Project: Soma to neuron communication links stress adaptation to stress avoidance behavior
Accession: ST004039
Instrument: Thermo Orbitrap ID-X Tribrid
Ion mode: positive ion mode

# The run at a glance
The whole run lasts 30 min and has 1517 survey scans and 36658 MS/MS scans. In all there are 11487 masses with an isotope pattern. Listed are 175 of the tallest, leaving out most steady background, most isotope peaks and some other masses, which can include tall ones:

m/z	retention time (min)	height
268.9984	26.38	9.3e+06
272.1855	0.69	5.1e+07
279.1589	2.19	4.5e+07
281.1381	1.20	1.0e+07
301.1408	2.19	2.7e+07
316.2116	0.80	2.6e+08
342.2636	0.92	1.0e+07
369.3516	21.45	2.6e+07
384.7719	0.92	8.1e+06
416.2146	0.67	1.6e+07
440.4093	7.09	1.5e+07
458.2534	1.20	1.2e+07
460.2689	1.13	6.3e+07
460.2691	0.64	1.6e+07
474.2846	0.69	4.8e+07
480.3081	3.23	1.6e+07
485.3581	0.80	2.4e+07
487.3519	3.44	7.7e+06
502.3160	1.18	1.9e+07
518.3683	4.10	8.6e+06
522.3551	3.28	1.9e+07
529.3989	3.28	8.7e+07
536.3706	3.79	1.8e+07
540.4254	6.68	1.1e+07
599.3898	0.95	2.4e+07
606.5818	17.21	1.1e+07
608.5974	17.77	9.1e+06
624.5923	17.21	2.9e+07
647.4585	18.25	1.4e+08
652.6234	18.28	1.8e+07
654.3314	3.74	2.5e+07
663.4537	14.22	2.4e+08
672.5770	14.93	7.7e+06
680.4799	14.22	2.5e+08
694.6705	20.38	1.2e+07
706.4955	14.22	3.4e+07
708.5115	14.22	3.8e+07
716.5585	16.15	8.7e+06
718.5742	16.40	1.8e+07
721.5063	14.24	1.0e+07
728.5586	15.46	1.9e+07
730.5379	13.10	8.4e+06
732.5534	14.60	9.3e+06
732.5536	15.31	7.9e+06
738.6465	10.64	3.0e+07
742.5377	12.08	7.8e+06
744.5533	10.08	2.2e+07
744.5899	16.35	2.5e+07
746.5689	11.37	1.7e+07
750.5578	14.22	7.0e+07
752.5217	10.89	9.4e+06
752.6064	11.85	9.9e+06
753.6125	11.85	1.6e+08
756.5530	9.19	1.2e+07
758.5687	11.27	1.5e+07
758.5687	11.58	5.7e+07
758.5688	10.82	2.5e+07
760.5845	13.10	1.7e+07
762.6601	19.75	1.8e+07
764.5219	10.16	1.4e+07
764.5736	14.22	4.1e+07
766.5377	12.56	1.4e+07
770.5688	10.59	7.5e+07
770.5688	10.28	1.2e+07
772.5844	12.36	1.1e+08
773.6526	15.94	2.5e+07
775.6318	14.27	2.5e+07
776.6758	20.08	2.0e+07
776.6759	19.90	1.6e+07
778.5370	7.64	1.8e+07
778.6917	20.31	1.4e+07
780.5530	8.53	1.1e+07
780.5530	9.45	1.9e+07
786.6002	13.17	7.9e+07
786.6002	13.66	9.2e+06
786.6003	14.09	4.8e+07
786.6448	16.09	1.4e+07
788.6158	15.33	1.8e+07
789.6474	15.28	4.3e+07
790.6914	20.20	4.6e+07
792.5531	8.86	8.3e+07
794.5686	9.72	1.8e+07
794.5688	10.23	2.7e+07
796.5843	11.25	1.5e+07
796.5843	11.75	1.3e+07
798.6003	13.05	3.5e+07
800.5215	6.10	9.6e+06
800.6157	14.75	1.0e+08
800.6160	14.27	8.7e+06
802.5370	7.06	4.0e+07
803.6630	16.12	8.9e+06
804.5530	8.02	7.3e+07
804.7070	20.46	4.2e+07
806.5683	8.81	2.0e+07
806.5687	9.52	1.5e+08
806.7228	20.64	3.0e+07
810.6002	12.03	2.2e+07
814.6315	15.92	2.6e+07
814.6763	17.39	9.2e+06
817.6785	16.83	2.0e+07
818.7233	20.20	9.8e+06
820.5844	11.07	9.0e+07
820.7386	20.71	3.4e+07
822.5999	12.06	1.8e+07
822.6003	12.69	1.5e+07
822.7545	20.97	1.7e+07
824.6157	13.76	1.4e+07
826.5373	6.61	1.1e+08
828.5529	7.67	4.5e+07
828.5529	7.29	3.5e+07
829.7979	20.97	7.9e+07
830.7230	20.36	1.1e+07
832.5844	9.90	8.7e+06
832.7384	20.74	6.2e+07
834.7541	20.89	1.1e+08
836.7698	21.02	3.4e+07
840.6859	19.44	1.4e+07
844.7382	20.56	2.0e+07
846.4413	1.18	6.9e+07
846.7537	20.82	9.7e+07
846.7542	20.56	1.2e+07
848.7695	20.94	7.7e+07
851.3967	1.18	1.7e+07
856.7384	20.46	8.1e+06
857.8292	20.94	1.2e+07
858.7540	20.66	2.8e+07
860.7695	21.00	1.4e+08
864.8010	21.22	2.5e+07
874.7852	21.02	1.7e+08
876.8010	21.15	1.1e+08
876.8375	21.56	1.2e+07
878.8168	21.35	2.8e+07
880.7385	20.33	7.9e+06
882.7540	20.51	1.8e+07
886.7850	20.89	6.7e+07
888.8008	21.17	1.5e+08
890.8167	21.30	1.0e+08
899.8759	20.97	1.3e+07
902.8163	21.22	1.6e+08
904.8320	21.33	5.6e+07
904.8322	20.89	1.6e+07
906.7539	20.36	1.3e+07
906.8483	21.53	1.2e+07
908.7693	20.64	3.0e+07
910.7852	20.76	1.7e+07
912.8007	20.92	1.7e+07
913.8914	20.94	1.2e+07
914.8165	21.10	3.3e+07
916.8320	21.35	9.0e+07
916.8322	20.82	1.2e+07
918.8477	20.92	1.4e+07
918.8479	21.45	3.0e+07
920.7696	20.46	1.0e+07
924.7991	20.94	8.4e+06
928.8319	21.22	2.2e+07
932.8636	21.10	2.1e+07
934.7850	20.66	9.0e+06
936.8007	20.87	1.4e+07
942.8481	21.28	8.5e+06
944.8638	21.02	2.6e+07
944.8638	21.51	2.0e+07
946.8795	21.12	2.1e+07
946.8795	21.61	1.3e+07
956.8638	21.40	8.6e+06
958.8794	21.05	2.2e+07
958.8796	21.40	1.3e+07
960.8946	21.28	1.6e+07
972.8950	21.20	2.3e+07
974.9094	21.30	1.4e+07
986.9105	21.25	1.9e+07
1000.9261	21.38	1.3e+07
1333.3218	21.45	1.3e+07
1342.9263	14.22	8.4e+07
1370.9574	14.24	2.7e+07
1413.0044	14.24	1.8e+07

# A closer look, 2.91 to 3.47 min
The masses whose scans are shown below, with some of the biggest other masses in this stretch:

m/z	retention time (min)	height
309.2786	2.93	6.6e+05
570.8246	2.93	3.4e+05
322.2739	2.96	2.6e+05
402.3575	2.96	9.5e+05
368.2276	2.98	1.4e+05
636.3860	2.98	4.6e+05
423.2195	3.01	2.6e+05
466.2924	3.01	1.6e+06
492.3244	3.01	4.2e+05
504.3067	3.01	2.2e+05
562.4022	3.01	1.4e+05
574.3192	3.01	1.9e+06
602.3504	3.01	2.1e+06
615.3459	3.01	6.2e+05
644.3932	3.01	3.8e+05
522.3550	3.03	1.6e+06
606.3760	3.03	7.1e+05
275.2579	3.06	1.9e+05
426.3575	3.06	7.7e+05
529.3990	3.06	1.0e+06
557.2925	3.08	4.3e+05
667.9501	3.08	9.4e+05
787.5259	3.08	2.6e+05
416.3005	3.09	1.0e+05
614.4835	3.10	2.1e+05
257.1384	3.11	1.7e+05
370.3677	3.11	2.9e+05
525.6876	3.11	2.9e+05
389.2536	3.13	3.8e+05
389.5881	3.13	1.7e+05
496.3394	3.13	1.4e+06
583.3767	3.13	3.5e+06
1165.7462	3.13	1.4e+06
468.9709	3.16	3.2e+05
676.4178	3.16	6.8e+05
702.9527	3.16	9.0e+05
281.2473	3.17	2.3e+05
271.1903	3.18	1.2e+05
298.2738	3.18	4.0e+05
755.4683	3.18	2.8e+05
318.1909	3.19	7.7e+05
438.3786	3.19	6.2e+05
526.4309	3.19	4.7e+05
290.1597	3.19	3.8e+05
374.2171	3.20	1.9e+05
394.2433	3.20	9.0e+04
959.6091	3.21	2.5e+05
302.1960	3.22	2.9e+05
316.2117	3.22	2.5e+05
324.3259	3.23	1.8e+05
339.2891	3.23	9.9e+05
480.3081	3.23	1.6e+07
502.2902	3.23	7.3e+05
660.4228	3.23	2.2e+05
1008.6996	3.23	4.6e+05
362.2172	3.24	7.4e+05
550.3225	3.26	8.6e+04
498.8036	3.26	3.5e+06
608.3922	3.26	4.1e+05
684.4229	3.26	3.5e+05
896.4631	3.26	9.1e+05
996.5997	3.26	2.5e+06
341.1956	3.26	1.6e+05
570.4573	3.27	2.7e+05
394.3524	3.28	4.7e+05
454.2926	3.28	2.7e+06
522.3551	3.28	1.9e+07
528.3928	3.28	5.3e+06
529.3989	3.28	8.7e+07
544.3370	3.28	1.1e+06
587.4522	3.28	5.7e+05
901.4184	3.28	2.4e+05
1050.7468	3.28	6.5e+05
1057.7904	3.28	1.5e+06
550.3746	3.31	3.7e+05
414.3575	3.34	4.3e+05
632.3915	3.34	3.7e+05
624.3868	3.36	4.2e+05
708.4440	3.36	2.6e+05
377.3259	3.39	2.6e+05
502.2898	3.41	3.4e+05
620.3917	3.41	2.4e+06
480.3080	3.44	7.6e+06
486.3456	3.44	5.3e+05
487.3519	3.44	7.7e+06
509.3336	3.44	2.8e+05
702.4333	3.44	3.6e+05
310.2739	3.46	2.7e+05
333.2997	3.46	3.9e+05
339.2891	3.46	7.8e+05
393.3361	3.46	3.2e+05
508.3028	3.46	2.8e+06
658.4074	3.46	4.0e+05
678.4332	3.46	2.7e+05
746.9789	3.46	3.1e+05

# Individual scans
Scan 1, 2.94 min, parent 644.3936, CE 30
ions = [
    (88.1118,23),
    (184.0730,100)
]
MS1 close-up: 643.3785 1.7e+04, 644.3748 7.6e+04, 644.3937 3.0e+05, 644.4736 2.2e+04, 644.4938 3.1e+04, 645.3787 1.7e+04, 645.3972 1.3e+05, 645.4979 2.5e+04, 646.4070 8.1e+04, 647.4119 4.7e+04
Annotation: By mass alone: 88.1118 C5H14N+. Ranked ion formulas (unconfirmed): C40H54NO6+ 0.48. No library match.

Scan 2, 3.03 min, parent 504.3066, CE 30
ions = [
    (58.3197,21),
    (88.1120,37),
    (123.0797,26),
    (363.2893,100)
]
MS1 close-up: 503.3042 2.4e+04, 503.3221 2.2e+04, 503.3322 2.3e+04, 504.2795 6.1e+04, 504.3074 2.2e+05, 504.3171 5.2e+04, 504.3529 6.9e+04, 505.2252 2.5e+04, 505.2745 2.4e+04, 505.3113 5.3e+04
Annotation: Ion C25H47NO7P+, likely [M+H]+ of C25H46NO7P; structure open. This scan alone may not settle the call.
Peaks: 88.1120 C5H14N+ | 123.0797 C8H11O+ | 363.2893 C23H39O3+

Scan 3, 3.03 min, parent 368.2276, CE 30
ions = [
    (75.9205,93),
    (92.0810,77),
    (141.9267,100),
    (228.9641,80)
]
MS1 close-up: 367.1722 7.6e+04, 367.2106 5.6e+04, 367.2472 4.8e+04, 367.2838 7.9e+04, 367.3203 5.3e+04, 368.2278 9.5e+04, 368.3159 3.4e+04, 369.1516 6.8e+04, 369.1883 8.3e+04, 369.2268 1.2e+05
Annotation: Tentative composition C16H34NO8+. Another ion of the same compound would help confirm this. Much of the strong signal is not assigned to this ion. The spectrum may be mixed.

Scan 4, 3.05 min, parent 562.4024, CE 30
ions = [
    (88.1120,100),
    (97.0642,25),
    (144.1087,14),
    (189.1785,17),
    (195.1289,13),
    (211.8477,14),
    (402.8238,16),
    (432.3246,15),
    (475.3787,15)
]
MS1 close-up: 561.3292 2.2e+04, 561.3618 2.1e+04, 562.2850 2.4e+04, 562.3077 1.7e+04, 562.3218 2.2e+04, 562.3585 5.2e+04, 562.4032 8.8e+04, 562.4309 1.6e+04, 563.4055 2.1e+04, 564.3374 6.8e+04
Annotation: By mass alone: 97.0642 C6H9O+, 88.1120 C5H14N+. Ranked ion formulas (unconfirmed): C33H57NO4P+ 0.10. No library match. The spectrum may be mixed.

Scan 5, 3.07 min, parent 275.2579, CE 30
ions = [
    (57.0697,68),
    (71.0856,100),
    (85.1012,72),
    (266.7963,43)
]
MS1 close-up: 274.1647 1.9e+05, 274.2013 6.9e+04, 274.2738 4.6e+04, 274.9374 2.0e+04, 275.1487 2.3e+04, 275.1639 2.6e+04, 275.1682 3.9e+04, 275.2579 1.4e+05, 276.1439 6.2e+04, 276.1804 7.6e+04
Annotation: Ion C16H35O3+, likely [M+H]+ of C16H34O3; structure open.
Peaks: 57.0697 C4H9+ | 71.0856 C5H11+ | 85.1012 C6H13+

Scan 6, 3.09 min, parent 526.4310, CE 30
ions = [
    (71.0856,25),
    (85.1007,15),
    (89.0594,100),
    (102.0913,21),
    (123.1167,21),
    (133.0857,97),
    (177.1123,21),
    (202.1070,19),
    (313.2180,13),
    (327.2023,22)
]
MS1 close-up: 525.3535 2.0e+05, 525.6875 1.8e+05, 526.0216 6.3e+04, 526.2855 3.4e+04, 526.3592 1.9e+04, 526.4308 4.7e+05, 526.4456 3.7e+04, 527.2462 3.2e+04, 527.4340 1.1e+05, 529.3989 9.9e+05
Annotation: Composition C27H60NO8+; not identified further.
Peaks: 71.0856 C5H11+ | 85.1007 C6H13+ | 123.1167 C9H15+ | 202.1070 C9H16NO4+

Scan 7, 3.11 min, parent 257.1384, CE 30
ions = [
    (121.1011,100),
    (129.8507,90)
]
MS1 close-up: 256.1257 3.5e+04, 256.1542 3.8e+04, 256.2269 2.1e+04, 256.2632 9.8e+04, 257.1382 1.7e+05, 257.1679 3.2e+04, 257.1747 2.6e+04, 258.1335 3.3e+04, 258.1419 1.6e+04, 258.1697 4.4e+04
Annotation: Composition C13H21O5+; not identified further. Another ion of the same compound would help confirm this.
Peaks: 121.1011 C9H13+

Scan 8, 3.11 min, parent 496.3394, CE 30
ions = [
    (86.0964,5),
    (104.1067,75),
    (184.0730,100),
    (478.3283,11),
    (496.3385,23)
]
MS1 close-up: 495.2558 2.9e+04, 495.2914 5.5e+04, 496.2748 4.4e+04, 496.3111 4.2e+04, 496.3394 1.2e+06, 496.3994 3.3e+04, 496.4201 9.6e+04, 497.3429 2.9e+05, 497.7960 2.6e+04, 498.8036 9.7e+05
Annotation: Level 3: LPC 16:0 | C24H50NO7P | [M+H]+.
Peaks: 86.0964 C5H12N+ | 104.1067 C5H14NO+ | 184.0730 C5H15NO4P+ | 478.3283 C24H49NO6P+ (H2O lost) | 496.3385 C24H51NO7P+ precursor

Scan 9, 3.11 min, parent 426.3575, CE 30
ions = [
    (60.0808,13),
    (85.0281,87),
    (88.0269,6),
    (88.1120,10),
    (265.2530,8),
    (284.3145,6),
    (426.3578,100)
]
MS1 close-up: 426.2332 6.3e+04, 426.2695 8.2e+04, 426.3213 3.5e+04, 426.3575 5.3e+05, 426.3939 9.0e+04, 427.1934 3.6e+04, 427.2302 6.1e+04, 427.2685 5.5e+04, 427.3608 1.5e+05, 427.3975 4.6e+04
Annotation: Composition C25H48NO4+; not identified further. Likely class: Fatty Acyls.
Peaks: 60.0808 C3H10N+ | 85.0281 C4H5O2+ | 88.1120 C5H14N+ | 265.2530 C18H33O+ | 426.3578 C25H48NO4+ precursor

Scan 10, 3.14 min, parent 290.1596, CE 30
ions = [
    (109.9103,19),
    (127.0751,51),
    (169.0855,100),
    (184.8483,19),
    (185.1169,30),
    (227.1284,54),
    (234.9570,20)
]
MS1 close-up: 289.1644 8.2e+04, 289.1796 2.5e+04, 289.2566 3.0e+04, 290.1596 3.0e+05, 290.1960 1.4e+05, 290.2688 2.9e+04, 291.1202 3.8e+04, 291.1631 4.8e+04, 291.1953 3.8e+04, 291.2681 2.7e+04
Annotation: Ion C13H24NO6+, likely [M+NH4]+ of C13H20O6; structure open.
Peaks: 127.0751 C7H11O2+ | 169.0855 C9H13O3+ | 185.1169 C10H17O3+ | 227.1284 C12H19O4+ (CH5NO2 lost)

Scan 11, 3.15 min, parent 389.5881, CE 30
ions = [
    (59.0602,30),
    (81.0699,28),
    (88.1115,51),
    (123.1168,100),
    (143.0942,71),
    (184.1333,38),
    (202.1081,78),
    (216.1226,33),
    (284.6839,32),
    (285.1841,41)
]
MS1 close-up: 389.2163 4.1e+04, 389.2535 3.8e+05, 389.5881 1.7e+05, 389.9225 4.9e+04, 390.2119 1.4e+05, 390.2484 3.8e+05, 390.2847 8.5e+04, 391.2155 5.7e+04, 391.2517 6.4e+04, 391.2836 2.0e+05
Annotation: By mass alone: 123.1168 C9H15+, 88.1115 C5H14N+, 81.0699 C6H9+, 59.0602 C2H7N2+. No formula scored well. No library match. The spectrum may be mixed.

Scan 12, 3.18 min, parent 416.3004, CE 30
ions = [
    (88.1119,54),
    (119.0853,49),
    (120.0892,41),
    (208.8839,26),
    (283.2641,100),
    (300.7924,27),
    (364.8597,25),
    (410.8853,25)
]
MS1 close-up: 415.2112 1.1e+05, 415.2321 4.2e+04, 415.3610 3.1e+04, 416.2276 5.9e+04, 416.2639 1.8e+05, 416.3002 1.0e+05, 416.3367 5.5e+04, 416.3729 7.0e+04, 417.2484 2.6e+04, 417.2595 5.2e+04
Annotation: By mass alone: 119.0853 C9H11+, 88.1119 C5H14N+. No formula scored well. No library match. The spectrum may be mixed.

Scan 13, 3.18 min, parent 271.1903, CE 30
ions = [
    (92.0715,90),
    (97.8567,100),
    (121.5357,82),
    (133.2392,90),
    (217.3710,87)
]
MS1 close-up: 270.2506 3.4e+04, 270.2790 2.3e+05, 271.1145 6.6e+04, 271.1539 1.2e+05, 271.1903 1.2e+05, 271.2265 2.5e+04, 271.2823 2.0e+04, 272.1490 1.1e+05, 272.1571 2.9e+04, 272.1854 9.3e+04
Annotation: Tentative composition C15H27O4+. Another ion of the same compound would help confirm this. Much of the strong signal is not assigned to this ion. The spectrum may be mixed.

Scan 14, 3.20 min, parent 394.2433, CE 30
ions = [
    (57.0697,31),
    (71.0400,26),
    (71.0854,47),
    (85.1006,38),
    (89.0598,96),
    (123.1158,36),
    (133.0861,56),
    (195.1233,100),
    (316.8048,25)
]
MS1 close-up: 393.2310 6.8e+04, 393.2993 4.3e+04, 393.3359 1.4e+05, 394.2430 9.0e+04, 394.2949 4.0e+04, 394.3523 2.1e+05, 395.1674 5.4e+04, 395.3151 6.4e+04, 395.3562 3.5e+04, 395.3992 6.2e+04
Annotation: Composition C18H36NO8+; not identified further. Another ion of the same compound would help confirm this.
Peaks: 57.0697 C4H9+ | 71.0854 C5H11+ | 85.1006 C6H13+ | 89.0598 C4H9O2+ | 123.1158 C9H15+ | 133.0861 C6H13O3+ | 195.1233 C8H19O5+

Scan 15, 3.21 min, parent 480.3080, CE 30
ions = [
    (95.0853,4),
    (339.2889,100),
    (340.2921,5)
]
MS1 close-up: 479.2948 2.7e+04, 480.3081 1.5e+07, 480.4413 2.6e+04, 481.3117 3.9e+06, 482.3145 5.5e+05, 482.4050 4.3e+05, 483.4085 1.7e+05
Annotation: Level 3: LPE 18:1 | C23H46NO7P | [M+H]+. Double-bond position and branching are not determined.
Peaks: 95.0853 C7H11+ | 339.2889 C21H39O3+

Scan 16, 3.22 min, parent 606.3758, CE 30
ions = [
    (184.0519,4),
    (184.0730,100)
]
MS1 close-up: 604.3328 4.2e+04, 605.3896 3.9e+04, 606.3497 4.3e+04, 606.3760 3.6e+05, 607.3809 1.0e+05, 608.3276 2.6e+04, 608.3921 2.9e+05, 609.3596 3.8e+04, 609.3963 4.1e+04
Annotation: Likely the lipid PC 22:2;O (C30H56NO9P, [M+H]+).
Peaks: 184.0730 C5H15NO4P+

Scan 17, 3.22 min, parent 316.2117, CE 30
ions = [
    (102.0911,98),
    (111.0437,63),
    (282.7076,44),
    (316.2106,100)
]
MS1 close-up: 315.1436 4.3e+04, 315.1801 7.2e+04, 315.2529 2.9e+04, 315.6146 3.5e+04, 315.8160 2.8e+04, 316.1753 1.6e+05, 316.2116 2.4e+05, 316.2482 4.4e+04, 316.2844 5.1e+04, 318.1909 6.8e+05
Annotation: Tentative composition C16H30NO5+. The spectrum may be mixed.
Peaks: 102.0911 C5H12NO+ | 111.0437 C6H7O2+ | 316.2106 C16H30NO5+ precursor

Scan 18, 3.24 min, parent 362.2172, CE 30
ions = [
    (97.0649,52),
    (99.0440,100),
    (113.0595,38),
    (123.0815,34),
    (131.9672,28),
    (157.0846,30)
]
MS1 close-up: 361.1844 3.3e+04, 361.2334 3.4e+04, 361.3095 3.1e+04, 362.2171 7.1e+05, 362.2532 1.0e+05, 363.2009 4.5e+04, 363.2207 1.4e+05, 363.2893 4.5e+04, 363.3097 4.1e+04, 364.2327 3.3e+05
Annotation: Ion C17H32NO7+, likely [M+NH4]+ of C17H28O7; structure open. This scan alone may not settle the call.
Peaks: 97.0649 C6H9O+ | 99.0440 C5H7O2+ | 113.0595 C6H9O2+

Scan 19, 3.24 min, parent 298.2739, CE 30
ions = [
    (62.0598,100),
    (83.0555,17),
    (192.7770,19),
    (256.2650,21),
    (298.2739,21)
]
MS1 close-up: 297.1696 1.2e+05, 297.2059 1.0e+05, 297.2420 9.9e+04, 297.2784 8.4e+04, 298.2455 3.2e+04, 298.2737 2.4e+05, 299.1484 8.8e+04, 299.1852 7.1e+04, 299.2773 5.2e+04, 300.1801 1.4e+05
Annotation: Composition C18H36NO2+; not identified further.
Peaks: 62.0598 C2H8NO+ | 298.2739 C18H36NO2+ precursor

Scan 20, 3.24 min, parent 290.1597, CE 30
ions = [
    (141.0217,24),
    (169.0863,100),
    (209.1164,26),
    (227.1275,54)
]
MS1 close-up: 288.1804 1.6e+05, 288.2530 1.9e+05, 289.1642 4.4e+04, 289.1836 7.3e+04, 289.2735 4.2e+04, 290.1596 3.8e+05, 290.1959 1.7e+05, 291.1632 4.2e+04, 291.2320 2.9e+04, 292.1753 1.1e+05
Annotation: Tentative composition C13H24NO6+.
Peaks: 169.0863 C9H13O3+ | 209.1164 C12H17O3+ | 227.1275 C12H19O4+ (CH5NO2 lost)

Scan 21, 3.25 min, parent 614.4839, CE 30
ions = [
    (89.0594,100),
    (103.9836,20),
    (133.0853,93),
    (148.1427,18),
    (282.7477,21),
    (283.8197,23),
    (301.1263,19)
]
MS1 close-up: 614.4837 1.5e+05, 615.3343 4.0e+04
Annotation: Tentative composition C31H68NO10+.
Peaks: 89.0594 C4H9O2+ | 133.0853 C6H13O3+
Possible structures for C31H64O10 [M+NH4]+ (probability): CCCCCCCCCCCCCOCCOCCOCCOCCOCCOCCOCCOCCOCCO (0.16) | something else (0.84)

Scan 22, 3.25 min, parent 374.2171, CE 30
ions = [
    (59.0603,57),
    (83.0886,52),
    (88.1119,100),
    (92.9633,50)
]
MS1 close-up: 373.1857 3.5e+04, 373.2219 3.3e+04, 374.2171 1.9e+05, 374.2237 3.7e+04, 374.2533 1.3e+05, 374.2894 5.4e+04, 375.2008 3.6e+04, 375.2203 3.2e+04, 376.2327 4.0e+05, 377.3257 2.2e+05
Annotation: Tentative composition C18H32NO7+. This scan alone may not settle the call. Much of the strong signal is not assigned to this ion. The spectrum may be mixed.

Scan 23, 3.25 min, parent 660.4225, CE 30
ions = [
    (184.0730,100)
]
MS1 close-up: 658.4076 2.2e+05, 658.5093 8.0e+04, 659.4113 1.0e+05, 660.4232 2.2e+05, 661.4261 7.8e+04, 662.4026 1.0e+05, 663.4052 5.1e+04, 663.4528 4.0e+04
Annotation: A weak lead: PS 28:1, C34H64NO10P, [M+H-H2O]+. This scan alone may not settle the call.
Peaks: 184.0730 C5H15NO4P+

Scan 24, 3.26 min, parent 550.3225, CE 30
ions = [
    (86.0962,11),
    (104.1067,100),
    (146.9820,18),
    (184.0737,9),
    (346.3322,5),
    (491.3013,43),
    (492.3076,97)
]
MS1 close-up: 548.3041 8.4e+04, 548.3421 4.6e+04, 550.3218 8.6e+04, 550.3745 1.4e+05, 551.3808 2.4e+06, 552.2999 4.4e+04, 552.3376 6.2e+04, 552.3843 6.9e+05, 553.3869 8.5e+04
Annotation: By mass alone: 104.1067 C5H14NO+, 86.0962 C5H12N+. Commonly read as 104.1067 (choline), though other structures fit. No formula scored well. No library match. The spectrum may be mixed.

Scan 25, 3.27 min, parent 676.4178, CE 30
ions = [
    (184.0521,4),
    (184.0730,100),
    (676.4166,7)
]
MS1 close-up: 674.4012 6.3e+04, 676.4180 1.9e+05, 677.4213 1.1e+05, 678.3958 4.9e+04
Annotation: Tentative composition C34H63NO10P+. This scan alone may not settle the call.
Peaks: 184.0730 C5H15NO4P+ | 676.4166 C34H63NO10P+ precursor

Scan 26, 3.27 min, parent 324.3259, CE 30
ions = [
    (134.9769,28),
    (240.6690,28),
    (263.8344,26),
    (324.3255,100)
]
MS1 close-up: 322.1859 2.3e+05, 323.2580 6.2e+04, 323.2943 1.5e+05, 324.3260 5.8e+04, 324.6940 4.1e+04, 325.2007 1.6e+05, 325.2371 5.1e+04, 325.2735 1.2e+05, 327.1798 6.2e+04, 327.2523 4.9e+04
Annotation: Composition C21H42NO+; not identified further. This scan alone may not settle the call.

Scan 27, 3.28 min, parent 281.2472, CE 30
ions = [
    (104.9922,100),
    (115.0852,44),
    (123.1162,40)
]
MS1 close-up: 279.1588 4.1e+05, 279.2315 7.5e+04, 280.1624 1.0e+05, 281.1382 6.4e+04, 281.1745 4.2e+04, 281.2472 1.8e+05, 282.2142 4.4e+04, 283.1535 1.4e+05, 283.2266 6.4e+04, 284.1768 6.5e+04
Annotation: Tentative composition C18H33O2+. This scan alone may not settle the call. Much of the strong signal is not assigned to this ion.

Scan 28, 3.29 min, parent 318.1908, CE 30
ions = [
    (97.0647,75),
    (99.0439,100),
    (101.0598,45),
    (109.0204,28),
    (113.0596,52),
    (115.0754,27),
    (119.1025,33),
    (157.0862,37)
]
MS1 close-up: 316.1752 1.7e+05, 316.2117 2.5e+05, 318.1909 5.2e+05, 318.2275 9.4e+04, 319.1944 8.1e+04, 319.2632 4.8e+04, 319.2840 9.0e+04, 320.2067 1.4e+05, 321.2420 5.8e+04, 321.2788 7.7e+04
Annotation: Ion C15H28NO6+, likely [M+NH4]+ of C15H24O6; structure open.
Peaks: 97.0647 C6H9O+ | 99.0439 C5H7O2+ | 101.0598 C5H9O2+ | 113.0596 C6H9O2+ | 115.0754 C6H11O2+ | 157.0862 C8H13O3+

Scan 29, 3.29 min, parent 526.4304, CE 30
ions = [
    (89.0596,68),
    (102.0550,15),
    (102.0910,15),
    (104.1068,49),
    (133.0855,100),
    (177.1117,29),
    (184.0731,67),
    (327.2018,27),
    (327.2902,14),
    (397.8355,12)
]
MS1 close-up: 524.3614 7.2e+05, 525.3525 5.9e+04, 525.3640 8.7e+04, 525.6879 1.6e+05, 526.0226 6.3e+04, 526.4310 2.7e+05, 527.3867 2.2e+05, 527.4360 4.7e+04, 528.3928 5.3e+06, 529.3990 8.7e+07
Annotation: By mass alone: 133.0855 C6H13O3+, 104.1068 C5H14NO+, 102.0910 C5H12NO+, 102.0550 C4H8NO2+, 89.0596 C4H9O2+. Commonly read as 133.0855 (polyethylene glycol unit), 104.1068 (choline), 89.0596 (polyethylene glycol unit), though other structures fit. No formula scored well. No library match.

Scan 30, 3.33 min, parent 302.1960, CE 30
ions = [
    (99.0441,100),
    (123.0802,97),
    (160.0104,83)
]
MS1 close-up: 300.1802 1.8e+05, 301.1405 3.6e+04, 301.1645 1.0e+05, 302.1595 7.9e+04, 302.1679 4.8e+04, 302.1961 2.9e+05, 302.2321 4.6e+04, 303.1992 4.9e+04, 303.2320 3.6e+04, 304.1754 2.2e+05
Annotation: Composition C15H28NO5+; not identified further.
Peaks: 99.0441 C5H7O2+ | 123.0802 C8H11O+

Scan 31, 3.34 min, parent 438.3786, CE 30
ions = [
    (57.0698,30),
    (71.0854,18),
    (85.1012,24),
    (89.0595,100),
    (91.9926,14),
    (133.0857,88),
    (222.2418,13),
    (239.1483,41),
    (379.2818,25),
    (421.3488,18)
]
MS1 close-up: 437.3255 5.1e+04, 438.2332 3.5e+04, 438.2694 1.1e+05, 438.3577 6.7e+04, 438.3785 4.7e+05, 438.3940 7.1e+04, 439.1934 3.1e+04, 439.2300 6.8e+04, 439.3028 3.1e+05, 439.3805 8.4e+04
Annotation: Ion C23H52NO6+, likely [M+NH4]+ of C23H48O6; structure open.
Peaks: 57.0698 C4H9+ | 71.0854 C5H11+ | 85.1012 C6H13+ | 239.1483 C10H23O6+

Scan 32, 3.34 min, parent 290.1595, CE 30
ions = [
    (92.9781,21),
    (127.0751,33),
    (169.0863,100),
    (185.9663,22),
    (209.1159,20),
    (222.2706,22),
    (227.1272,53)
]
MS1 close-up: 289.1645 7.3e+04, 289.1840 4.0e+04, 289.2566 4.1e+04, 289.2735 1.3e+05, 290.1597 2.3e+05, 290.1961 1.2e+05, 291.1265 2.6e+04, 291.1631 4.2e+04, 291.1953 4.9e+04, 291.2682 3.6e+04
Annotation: Ion C13H24NO6+, likely [M+NH4]+ of C13H20O6; structure open.
Peaks: 127.0751 C7H11O2+ | 169.0863 C9H13O3+ | 227.1272 C12H19O4+ (CH5NO2 lost)

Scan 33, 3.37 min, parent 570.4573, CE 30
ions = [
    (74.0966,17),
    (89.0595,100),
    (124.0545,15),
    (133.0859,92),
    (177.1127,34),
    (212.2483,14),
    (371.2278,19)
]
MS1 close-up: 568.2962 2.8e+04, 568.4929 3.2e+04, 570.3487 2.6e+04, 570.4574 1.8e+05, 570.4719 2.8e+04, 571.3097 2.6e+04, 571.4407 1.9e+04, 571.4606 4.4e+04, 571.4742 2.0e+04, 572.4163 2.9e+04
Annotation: Ion C29H64NO9+, likely [M+NH4]+ of C29H60O9; structure open.
Peaks: 89.0595 C4H9O2+ | 133.0859 C6H13O3+ | 177.1127 C8H17O4+ | 371.2278 C16H35O9+
Possible structures for C29H60O9 [M+NH4]+ (probability): CCCCCCCCCCCC(C)OCCOCCOCCOCCOCCOCCOCCOCCO (0.26) | CCCCCCCCCCCCCOCCOCCOCCOCCOCCOCCOCCOCCO (0.14) | CCCCCCCCCCC(CC)OCCOCCOCCOCCOCCOCCOCCOCCO (in silico) (0.04) | CCCCCCC(CCCCCC)OCCOCCOCCOCCOCCOCCOCCOCCO (in silico) (0.03) | something else (0.53)

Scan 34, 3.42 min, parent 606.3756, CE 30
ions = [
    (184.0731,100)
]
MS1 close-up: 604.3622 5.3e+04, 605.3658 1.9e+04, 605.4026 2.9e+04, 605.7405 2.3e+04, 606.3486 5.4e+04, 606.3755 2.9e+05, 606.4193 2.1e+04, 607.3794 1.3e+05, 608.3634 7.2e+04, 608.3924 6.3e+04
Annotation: Tentative composition C30H57NO9P+. This scan alone may not settle the call.
Peaks: 184.0731 C5H15NO4P+

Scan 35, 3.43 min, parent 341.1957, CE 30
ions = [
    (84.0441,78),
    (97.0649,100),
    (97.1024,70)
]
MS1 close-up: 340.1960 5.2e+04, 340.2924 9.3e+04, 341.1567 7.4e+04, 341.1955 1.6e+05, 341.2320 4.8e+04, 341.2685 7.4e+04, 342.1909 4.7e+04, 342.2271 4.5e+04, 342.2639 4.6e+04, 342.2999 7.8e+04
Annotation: Tentative composition C18H29O6+. Another ion of the same compound would help confirm this. The spectrum may be mixed.

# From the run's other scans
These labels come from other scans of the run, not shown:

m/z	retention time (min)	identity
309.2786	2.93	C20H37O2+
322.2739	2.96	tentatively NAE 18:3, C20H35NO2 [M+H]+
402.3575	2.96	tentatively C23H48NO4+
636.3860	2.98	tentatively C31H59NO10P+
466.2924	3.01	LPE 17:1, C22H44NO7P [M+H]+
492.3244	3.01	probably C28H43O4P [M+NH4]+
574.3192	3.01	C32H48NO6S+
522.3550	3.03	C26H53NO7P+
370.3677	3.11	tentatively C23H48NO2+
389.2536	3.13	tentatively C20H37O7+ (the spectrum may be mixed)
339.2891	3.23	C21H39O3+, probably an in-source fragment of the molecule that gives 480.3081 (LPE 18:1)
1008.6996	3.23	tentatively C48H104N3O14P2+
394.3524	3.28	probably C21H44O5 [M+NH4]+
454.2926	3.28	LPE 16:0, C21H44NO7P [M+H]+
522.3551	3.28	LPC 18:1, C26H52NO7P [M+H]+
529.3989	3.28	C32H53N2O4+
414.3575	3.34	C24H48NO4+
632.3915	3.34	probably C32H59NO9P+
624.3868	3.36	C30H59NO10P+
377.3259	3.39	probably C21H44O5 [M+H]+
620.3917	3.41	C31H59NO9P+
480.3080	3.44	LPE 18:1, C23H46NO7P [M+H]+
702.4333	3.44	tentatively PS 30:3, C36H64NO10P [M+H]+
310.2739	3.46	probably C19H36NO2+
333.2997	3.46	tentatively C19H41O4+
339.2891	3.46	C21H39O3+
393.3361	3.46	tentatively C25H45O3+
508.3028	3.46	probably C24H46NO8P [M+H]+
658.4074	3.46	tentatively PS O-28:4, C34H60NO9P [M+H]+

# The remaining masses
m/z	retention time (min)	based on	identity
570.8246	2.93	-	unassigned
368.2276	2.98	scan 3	tentatively C16H34NO8+ (the spectrum may be mixed)
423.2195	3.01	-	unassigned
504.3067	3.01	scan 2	probably C25H46NO7P [M+H]+
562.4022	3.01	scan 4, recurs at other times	unassigned (perhaps background, or a peak's tail)
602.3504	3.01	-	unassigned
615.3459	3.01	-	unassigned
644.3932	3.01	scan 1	unassigned
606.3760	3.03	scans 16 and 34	likely PC 22:2;O, C30H56NO9P [M+H]+
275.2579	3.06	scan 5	probably C16H34O3 [M+H]+
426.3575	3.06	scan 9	C25H48NO4+
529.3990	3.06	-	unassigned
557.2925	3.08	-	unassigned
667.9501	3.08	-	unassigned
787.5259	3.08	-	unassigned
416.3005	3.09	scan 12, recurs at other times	unassigned (perhaps background, or a peak's tail)
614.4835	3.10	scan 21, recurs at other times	tentatively C31H68NO10+ (perhaps background, or a peak's tail)
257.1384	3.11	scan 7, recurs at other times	probably C13H21O5+ (perhaps background, or a peak's tail)
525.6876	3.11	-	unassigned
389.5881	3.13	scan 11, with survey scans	probably an isotope peak of 389.2536
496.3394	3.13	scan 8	LPC 16:0, C24H50NO7P [M+H]+
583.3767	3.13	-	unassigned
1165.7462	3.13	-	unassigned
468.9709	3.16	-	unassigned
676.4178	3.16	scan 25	tentatively C34H63NO10P+
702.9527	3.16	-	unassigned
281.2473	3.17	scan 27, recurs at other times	tentatively C18H33O2+ (the spectrum may be mixed) (perhaps background, or a peak's tail)
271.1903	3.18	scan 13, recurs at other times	tentatively C15H27O4+ (the spectrum may be mixed) (perhaps background, or a peak's tail)
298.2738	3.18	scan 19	C18H36NO2+
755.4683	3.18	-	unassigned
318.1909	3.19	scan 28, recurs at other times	probably C15H24O6 [M+NH4]+ (perhaps background, or a peak's tail)
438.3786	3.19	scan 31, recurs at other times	probably C23H48O6 [M+NH4]+ (perhaps background, or a peak's tail)
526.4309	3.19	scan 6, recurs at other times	C27H60NO8+ (perhaps background, or a peak's tail)
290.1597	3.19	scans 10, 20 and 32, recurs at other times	probably C13H20O6 [M+NH4]+ (perhaps background, or a peak's tail)
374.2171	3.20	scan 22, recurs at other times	tentatively C18H32NO7+ (the spectrum may be mixed) (perhaps background, or a peak's tail)
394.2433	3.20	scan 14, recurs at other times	probably C18H36NO8+ (perhaps background, or a peak's tail)
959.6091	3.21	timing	probably [2M+H]+ of the molecule that gives 480.3081 (LPE 18:1)
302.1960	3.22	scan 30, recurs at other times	C15H28NO5+ (perhaps background, or a peak's tail)
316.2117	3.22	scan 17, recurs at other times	tentatively C16H30NO5+ (the spectrum may be mixed) (perhaps background, or a peak's tail)
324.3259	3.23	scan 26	probably C21H42NO+
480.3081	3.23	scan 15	LPE 18:1, C23H46NO7P [M+H]+
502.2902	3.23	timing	probably [M+Na]+ of the molecule that gives 480.3081 (LPE 18:1)
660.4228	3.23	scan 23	tentatively PS 28:1, C34H64NO10P [M+H-H2O]+
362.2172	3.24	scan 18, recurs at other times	probably C17H28O7 [M+NH4]+ (perhaps background, or a peak's tail)
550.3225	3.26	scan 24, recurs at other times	unassigned (perhaps background, or a peak's tail)
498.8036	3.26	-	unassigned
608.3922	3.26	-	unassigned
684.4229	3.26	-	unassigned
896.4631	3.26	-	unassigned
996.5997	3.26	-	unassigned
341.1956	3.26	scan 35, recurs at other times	tentatively C18H29O6+ (the spectrum may be mixed) (perhaps background, or a peak's tail)
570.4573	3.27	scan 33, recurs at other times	probably C29H60O9 [M+NH4]+ (perhaps background, or a peak's tail)
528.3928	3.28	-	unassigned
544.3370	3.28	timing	probably [M+Na]+ of the molecule that gives 522.3551 (LPC 18:1)
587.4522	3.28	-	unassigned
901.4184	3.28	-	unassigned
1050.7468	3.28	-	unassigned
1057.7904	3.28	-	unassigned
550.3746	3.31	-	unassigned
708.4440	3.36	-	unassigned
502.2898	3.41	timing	probably [M+Na]+ of the molecule that gives 480.3080 (LPE 18:1)
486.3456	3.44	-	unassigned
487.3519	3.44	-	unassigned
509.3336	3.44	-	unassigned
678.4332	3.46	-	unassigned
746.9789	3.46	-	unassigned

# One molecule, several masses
- At 3.23 min, 4 masses probably come from one molecule, LPE 18:1 (C23H46NO7P): 480.3081 [M+H]+, 502.2902 [M+Na]+, 959.6091 [2M+H]+ and 339.2891 fragment.
- At 3.28 min, 2 masses probably come from one molecule, LPC 18:1 (C26H52NO7P): 522.3551 [M+H]+ and 544.3370 [M+Na]+.
- At 3.44 min, 2 masses probably come from one molecule, LPE 18:1 (C23H46NO7P): 480.3080 [M+H]+ and 502.2898 [M+Na]+.